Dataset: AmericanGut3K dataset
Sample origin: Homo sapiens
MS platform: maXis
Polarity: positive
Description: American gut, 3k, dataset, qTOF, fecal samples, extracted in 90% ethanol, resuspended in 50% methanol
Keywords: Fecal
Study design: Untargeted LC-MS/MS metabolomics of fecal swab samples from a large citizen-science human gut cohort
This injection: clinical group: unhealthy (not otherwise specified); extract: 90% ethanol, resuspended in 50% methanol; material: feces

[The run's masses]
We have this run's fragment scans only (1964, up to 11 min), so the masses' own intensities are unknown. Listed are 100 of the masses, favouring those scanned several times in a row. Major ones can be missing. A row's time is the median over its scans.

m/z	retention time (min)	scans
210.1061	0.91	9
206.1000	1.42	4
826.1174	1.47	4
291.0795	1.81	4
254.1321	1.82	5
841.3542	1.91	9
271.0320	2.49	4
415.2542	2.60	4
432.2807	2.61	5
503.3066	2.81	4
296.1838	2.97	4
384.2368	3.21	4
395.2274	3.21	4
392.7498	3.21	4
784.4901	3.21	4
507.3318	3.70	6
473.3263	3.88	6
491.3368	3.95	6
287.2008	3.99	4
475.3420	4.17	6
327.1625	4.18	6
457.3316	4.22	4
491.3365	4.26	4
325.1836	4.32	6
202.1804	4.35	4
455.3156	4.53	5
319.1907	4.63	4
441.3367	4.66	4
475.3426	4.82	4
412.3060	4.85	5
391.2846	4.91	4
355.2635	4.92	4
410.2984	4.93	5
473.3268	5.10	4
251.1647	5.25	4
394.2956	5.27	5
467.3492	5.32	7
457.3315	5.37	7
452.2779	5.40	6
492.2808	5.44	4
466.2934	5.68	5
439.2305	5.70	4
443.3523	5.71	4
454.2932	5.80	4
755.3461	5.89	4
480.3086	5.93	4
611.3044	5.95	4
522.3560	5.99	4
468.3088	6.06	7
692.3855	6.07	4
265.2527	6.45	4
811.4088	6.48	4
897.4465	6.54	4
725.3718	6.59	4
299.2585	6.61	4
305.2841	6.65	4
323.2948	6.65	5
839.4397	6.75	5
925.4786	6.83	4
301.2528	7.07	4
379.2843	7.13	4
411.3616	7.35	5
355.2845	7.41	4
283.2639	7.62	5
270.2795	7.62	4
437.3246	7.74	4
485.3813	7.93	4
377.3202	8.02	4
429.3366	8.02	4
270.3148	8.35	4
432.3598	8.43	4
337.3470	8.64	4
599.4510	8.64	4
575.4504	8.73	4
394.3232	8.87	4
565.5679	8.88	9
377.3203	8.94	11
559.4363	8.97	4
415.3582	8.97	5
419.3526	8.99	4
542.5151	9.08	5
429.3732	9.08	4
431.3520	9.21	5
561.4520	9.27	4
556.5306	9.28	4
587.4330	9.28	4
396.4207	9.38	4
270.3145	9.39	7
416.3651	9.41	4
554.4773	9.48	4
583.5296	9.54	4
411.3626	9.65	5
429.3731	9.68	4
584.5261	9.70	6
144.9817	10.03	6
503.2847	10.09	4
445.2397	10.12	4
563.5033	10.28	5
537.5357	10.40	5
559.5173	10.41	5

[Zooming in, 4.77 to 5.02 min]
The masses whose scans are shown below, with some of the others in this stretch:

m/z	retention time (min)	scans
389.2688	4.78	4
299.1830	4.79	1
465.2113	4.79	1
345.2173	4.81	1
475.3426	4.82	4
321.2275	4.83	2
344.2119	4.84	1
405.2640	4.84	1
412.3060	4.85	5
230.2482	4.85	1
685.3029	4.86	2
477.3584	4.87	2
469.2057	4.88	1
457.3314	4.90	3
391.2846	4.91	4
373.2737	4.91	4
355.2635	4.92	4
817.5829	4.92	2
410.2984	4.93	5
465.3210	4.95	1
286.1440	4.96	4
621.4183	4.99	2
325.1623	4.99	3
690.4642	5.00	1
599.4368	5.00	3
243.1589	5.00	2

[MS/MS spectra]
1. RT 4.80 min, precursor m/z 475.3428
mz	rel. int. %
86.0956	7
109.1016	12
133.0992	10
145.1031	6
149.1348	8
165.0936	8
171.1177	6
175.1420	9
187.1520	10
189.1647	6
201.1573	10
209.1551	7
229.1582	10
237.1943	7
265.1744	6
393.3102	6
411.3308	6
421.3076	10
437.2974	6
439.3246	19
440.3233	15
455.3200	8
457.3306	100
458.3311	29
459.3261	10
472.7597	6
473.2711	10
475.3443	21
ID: Ion formula probably C29H47O5+.
Peaks: m/z 475.3443 C29H47O5+ precursor | m/z 457.3306 C29H45O4+ (loss of H2O) | m/z 421.3076 C29H41O2+ (loss of 3 H2O) | m/z 229.1582 C16H21O+ | m/z 189.1647 C14H21+ | m/z 171.1177 C13H15+ | m/z 109.1016 C8H13+

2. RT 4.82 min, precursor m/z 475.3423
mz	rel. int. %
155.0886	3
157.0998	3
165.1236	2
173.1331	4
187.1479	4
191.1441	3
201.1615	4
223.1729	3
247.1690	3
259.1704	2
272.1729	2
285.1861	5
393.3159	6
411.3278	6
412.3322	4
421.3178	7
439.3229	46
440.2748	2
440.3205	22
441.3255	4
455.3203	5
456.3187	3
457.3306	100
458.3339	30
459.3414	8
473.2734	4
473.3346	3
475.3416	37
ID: Ion formula probably C29H47O5+.
Peaks: m/z 475.3416 C29H47O5+ precursor | m/z 457.3306 C29H45O4+ (loss of H2O) | m/z 439.3229 C29H43O3+ (loss of 2 H2O) | m/z 411.3278 C28H43O2+ (loss of CH2O2 + H2O) | m/z 393.3159 C28H41O+ | m/z 285.1861 C19H25O2+ | m/z 173.1331 C13H17+

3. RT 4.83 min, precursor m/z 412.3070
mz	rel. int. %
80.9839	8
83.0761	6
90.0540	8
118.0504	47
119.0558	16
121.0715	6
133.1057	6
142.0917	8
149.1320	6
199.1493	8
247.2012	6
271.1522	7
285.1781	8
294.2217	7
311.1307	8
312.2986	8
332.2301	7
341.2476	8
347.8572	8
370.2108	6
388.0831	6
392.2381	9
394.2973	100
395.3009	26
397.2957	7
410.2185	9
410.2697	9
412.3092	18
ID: Ion formula probably C23H42NO5+.
Peaks: m/z 412.3092 C23H42NO5+ precursor | m/z 394.2973 C23H40NO4+ (loss of H2O) | m/z 341.2476 C23H33O2+ | m/z 294.2217 C21H28N+ | m/z 271.1522 C14H23O5+ | m/z 199.1493 C15H19+ | m/z 149.1320 C11H17+ | m/z 118.0504 C4H8NO3+ | m/z 90.0540 C3H8NO2+

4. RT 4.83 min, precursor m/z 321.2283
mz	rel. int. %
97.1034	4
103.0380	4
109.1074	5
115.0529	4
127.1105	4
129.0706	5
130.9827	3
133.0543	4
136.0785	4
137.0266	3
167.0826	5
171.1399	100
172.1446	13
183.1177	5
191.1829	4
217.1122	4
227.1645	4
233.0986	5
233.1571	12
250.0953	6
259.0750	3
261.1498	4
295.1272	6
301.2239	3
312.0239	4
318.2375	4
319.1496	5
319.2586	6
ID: Composition C16H33O6+; not identified further. A better scan would help confirm this. Some main peaks are unassigned, so the spectrum may be mixed.

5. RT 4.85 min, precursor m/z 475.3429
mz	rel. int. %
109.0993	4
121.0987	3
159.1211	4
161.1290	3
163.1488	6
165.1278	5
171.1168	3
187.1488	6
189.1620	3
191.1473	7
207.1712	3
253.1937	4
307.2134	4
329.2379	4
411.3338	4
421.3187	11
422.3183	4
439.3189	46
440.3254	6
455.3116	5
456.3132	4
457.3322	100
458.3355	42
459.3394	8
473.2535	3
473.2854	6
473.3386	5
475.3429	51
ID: Ion formula probably C29H47O5+.
Peaks: m/z 475.3429 C29H47O5+ precursor | m/z 457.3322 C29H45O4+ (loss of H2O) | m/z 439.3189 C29H43O3+ (loss of 2 H2O) | m/z 253.1937 C19H25+ | m/z 187.1488 C14H19+ | m/z 165.1278 C11H17O+ | m/z 163.1488 C12H19+

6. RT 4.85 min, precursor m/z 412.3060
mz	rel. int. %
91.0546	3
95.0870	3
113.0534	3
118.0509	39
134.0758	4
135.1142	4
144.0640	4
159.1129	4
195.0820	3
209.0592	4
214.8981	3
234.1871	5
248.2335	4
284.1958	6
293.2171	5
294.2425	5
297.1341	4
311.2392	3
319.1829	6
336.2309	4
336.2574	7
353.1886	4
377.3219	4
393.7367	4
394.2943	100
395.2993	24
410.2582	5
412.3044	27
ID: Ion formula probably C23H42NO5+. A better scan would help confirm this.
Peaks: m/z 412.3044 C23H42NO5+ precursor | m/z 394.2943 C23H40NO4+ (loss of H2O) | m/z 294.2425 C18H32NO2+

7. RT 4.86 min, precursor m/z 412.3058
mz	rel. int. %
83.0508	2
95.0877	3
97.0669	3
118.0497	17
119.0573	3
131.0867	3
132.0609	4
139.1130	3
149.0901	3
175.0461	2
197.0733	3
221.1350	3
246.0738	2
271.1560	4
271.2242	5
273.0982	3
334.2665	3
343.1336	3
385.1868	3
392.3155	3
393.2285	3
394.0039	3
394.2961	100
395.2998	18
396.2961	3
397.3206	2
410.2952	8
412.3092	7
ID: Ion formula probably C23H42NO5+. A better scan would help confirm this.
Peaks: m/z 412.3092 C23H42NO5+ precursor | m/z 394.2961 C23H40NO4+ (loss of H2O) | m/z 118.0497 C4H8NO3+

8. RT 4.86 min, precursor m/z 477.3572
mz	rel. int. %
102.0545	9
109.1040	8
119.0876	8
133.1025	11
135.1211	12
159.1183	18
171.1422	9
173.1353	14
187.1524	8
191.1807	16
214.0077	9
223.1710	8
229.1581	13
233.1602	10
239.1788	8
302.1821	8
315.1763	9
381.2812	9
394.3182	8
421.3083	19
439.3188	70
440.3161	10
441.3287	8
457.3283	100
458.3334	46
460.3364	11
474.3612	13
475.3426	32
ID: Ion formula probably C29H49O5+.

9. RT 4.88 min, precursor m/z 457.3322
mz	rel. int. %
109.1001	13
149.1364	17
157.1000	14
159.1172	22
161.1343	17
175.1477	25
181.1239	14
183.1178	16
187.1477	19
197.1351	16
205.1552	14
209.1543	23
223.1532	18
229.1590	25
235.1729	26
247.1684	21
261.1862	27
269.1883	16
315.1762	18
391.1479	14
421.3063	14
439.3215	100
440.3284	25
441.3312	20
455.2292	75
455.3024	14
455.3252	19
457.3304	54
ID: Ion formula probably C29H45O4+.

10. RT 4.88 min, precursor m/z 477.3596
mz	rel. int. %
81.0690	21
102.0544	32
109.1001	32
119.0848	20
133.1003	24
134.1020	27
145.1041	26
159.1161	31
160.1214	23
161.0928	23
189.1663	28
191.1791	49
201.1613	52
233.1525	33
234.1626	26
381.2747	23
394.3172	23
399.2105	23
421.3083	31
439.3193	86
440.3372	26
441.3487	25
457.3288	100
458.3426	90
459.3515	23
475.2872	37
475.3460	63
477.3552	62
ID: Ion formula probably C29H49O5+. A better scan would help confirm this.

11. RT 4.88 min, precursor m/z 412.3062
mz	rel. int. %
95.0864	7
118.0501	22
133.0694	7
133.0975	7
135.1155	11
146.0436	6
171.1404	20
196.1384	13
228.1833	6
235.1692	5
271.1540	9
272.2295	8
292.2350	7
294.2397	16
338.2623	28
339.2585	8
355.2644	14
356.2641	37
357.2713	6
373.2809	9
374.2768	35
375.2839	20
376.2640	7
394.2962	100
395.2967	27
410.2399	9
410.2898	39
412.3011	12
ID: Ion formula probably C23H42NO5+.

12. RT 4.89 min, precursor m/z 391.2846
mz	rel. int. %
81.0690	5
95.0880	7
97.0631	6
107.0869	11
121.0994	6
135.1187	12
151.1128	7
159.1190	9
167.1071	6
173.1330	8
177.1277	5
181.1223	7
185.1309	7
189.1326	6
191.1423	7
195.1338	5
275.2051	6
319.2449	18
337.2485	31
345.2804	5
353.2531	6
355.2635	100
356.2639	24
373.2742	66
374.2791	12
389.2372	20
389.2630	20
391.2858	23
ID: Composition C24H39O4+; not identified further. A better scan would help confirm this.
Peaks: m/z 391.2858 C24H39O4+ precursor | m/z 373.2742 C24H37O3+ (loss of H2O) | m/z 355.2635 C24H35O2+ (loss of 2 H2O) | m/z 345.2804 C23H37O2+ (loss of CH2O2) | m/z 191.1423 C13H19O+ | m/z 181.1223 C11H17O2+ | m/z 177.1277 C12H17O+ | m/z 173.1330 C13H17+ | m/z 167.1071 C10H15O2+ | m/z 81.0690 C6H9+

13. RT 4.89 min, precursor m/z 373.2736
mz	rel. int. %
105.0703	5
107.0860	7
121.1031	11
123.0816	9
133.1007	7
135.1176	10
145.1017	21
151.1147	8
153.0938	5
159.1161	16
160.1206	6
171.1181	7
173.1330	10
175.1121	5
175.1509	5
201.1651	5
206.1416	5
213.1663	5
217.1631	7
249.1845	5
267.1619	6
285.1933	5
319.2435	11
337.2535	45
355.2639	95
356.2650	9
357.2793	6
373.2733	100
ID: Composition C24H37O3+; not identified further.
Peaks: m/z 373.2733 C24H37O3+ precursor | m/z 355.2639 C24H35O2+ (loss of H2O) | m/z 337.2535 C24H33O+ (loss of 2 H2O) | m/z 319.2435 C24H31+ (loss of 3 H2O) | m/z 249.1845 C16H25O2+ | m/z 175.1121 C12H15O+ | m/z 173.1330 C13H17+ | m/z 159.1161 C12H15+ | m/z 145.1017 C11H13+ | m/z 135.1176 C10H15+ | m/z 133.1007 C10H13+ | m/z 107.0860 C8H11+ | m/z 105.0703 C8H9+

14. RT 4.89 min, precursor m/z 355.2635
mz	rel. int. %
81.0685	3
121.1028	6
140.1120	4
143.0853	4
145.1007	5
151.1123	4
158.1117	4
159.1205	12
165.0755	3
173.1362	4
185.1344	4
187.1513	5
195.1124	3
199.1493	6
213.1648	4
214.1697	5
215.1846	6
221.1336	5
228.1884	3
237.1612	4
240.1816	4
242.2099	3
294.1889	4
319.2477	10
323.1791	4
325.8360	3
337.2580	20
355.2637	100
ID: Ion formula probably C24H35O2+. Possibly formed in the source.

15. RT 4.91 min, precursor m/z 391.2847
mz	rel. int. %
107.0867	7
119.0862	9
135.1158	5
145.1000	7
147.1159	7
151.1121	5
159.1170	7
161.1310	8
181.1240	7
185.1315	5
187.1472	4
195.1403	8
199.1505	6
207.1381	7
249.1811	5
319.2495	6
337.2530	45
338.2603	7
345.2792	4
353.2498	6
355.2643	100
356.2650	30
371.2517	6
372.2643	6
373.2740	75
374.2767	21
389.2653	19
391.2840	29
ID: [M+H]+ of C24H38O4; a weak lead is 3a,7k-chenodeoxy-cholic-acid, CC(CCC(=O)O)C1CCC2C3C(=O)CC4CC(O)CCC4(C)C3CCC12C or something close to it.
Peaks: m/z 391.2840 C24H39O4+ precursor | m/z 373.2740 C24H37O3+ (loss of H2O) | m/z 355.2643 C24H35O2+ (loss of 2 H2O) | m/z 345.2792 C23H37O2+ (loss of CH2O2) | m/z 337.2530 C24H33O+ (loss of 3 H2O) | m/z 207.1381 C13H19O2+ | m/z 187.1472 C14H19+ | m/z 185.1315 C14H17+ | m/z 159.1170 C12H15+ | m/z 151.1121 C10H15O+ | m/z 147.1159 C11H15+ | m/z 135.1158 C10H15+ | m/z 119.0862 C9H11+
Structure candidates, most likely first: 3a,7k-chenodeoxy-cholic-acid, CC(CCC(=O)O)C1CCC2C3C(=O)CC4CC(O)CCC4(C)C3CCC12C as [M+H]+ 0.15 | 3beta-Hydroxy-11-oxo-5beta-cholan-24-oic Acid, CC(CCC(=O)O)C1CCC2C3CCC4CC(O)CCC4(C)C3C(=O)CC12C as [M+H]+ 0.09 | CC(CCC(=O)O)C1CCC2C3CC(=O)C4CC(O)CCC4(C)C3CCC12C as [M+H]+ 0.08 | 6a,12a-Dihydroxylithocholic acid, CC(CCC(=O)O)C1CCC2C3CC(O)C4CC(O)CCC4(C)C3CC(O)C12C as [M+H-H2O]+ 0.05 | CC(CCC(=O)O)C1CCC2C3CCC4CCCCC4(C)C3C(=O)C(O)C12C as [M+H]+ 0.03 | other 0.60

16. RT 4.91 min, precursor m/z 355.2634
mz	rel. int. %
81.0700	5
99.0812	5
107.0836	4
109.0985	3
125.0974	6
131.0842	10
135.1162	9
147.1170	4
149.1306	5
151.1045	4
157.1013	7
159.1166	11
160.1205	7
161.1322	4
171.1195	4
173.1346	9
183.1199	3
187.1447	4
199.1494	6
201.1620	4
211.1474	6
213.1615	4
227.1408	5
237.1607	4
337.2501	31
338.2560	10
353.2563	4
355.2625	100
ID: Elutes with scan 15, and the two masses fit one molecule, C24H38O4, as [M+H]+ there and [M+H-2H2O]+ here. The ion is then C24H35O2+.

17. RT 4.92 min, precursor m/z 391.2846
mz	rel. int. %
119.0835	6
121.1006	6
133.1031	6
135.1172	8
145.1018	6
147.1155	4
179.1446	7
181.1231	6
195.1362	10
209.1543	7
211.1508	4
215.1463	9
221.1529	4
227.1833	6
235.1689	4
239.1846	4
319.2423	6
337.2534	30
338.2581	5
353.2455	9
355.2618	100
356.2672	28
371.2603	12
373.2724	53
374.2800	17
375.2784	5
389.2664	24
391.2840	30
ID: Formula C24H38O4, ion [M+H]+. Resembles 3a,7k-chenodeoxy-cholic-acid (CC(CCC(=O)O)C1CCC2C3C(=O)CC4CC(O)CCC4(C)C3CCC12C) but not peak for peak; possibly an isomer.
Peaks: m/z 391.2840 C24H39O4+ precursor | m/z 374.2800 C24H38O3+• | m/z 373.2724 C24H37O3+ (loss of H2O) | m/z 355.2618 C24H35O2+ (loss of 2 H2O) | m/z 337.2534 C24H33O+ (loss of 3 H2O) | m/z 319.2423 C24H31+

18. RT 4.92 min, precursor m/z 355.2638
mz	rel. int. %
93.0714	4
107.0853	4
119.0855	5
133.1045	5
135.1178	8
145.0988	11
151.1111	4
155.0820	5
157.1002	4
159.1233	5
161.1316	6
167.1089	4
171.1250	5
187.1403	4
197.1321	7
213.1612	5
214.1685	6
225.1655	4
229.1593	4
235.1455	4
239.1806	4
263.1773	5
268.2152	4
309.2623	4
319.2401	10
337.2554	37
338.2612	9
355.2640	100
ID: Appears at about the same time as scan 15, and the two masses fit one molecule, C24H38O4, as [M+H]+ there and [M+H-2H2O]+ here. That would make the ion C24H35O2+.

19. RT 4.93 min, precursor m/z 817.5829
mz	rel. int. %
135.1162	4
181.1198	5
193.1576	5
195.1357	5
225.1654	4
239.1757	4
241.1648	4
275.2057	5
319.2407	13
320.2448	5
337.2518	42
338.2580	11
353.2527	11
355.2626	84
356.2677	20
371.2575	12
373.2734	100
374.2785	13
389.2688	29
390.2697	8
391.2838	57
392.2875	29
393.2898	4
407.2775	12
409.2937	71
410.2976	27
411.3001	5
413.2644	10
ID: Composition C48H81O10+; not identified further.
Peaks: m/z 409.2937 C24H41O5+ | m/z 407.2775 C24H39O5+ | m/z 391.2838 C24H39O4+ | m/z 389.2688 C24H37O4+ | m/z 373.2734 C24H37O3+ | m/z 371.2575 C24H35O3+ | m/z 355.2626 C24H35O2+ | m/z 353.2527 C17H37O7+ | m/z 337.2518 C24H33O+ | m/z 319.2407 C24H31+ | m/z 193.1576 C13H21O+

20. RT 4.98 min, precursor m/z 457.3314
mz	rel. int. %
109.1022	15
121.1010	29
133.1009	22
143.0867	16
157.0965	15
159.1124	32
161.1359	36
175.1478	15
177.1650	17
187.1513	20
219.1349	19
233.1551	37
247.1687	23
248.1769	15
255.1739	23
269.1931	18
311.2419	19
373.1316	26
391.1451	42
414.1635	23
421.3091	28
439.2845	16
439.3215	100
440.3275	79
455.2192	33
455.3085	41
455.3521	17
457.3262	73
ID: Mass differences fit H2O to 439.3215, 2 H2O to 421.3091. Fragments with one fitting formula: 133.1009 C10H13+, 121.1010 C9H13+, 109.1022 C8H13+.

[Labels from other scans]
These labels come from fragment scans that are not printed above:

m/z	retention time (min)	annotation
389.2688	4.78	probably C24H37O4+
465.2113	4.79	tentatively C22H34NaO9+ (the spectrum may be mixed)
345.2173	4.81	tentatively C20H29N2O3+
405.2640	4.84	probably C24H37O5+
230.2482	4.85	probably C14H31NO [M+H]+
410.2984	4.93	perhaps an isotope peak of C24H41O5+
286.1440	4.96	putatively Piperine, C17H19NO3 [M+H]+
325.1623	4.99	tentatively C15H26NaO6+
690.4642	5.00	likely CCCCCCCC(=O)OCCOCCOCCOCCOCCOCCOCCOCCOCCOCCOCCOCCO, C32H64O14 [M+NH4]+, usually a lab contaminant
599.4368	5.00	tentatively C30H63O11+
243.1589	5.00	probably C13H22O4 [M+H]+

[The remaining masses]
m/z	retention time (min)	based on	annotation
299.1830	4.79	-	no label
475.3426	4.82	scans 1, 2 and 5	tentatively C29H47O5+
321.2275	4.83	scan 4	probably C16H33O6+ (the spectrum may be mixed)
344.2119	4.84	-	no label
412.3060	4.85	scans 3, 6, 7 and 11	tentatively C23H42NO5+
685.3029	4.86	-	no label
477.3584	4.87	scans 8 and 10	tentatively C29H49O5+
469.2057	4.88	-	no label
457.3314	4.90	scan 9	tentatively C29H45O4+
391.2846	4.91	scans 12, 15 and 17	tentatively 3a,7k-chenodeoxy-cholic-acid or an isomer, C24H38O4 [M+H]+
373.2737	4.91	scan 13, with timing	probably [M+H-H2O]+ of the molecule that gives 391.2846 (tentatively 3a,7k-chenodeoxy-cholic-acid or an isomer)
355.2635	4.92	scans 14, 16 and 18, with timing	probably [M+H-2H2O]+ of the molecule that gives 391.2846 (tentatively 3a,7k-chenodeoxy-cholic-acid or an isomer)
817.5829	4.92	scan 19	C48H81O10+
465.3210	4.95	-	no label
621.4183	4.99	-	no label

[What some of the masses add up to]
- At 4.91 min, 3 masses probably come from one molecule, tentatively 3a,7k-chenodeoxy-cholic-acid or an isomer (C24H38O4): 391.2846 [M+H]+, 373.2737 [M+H-H2O]+ and 355.2635 [M+H-2H2O]+.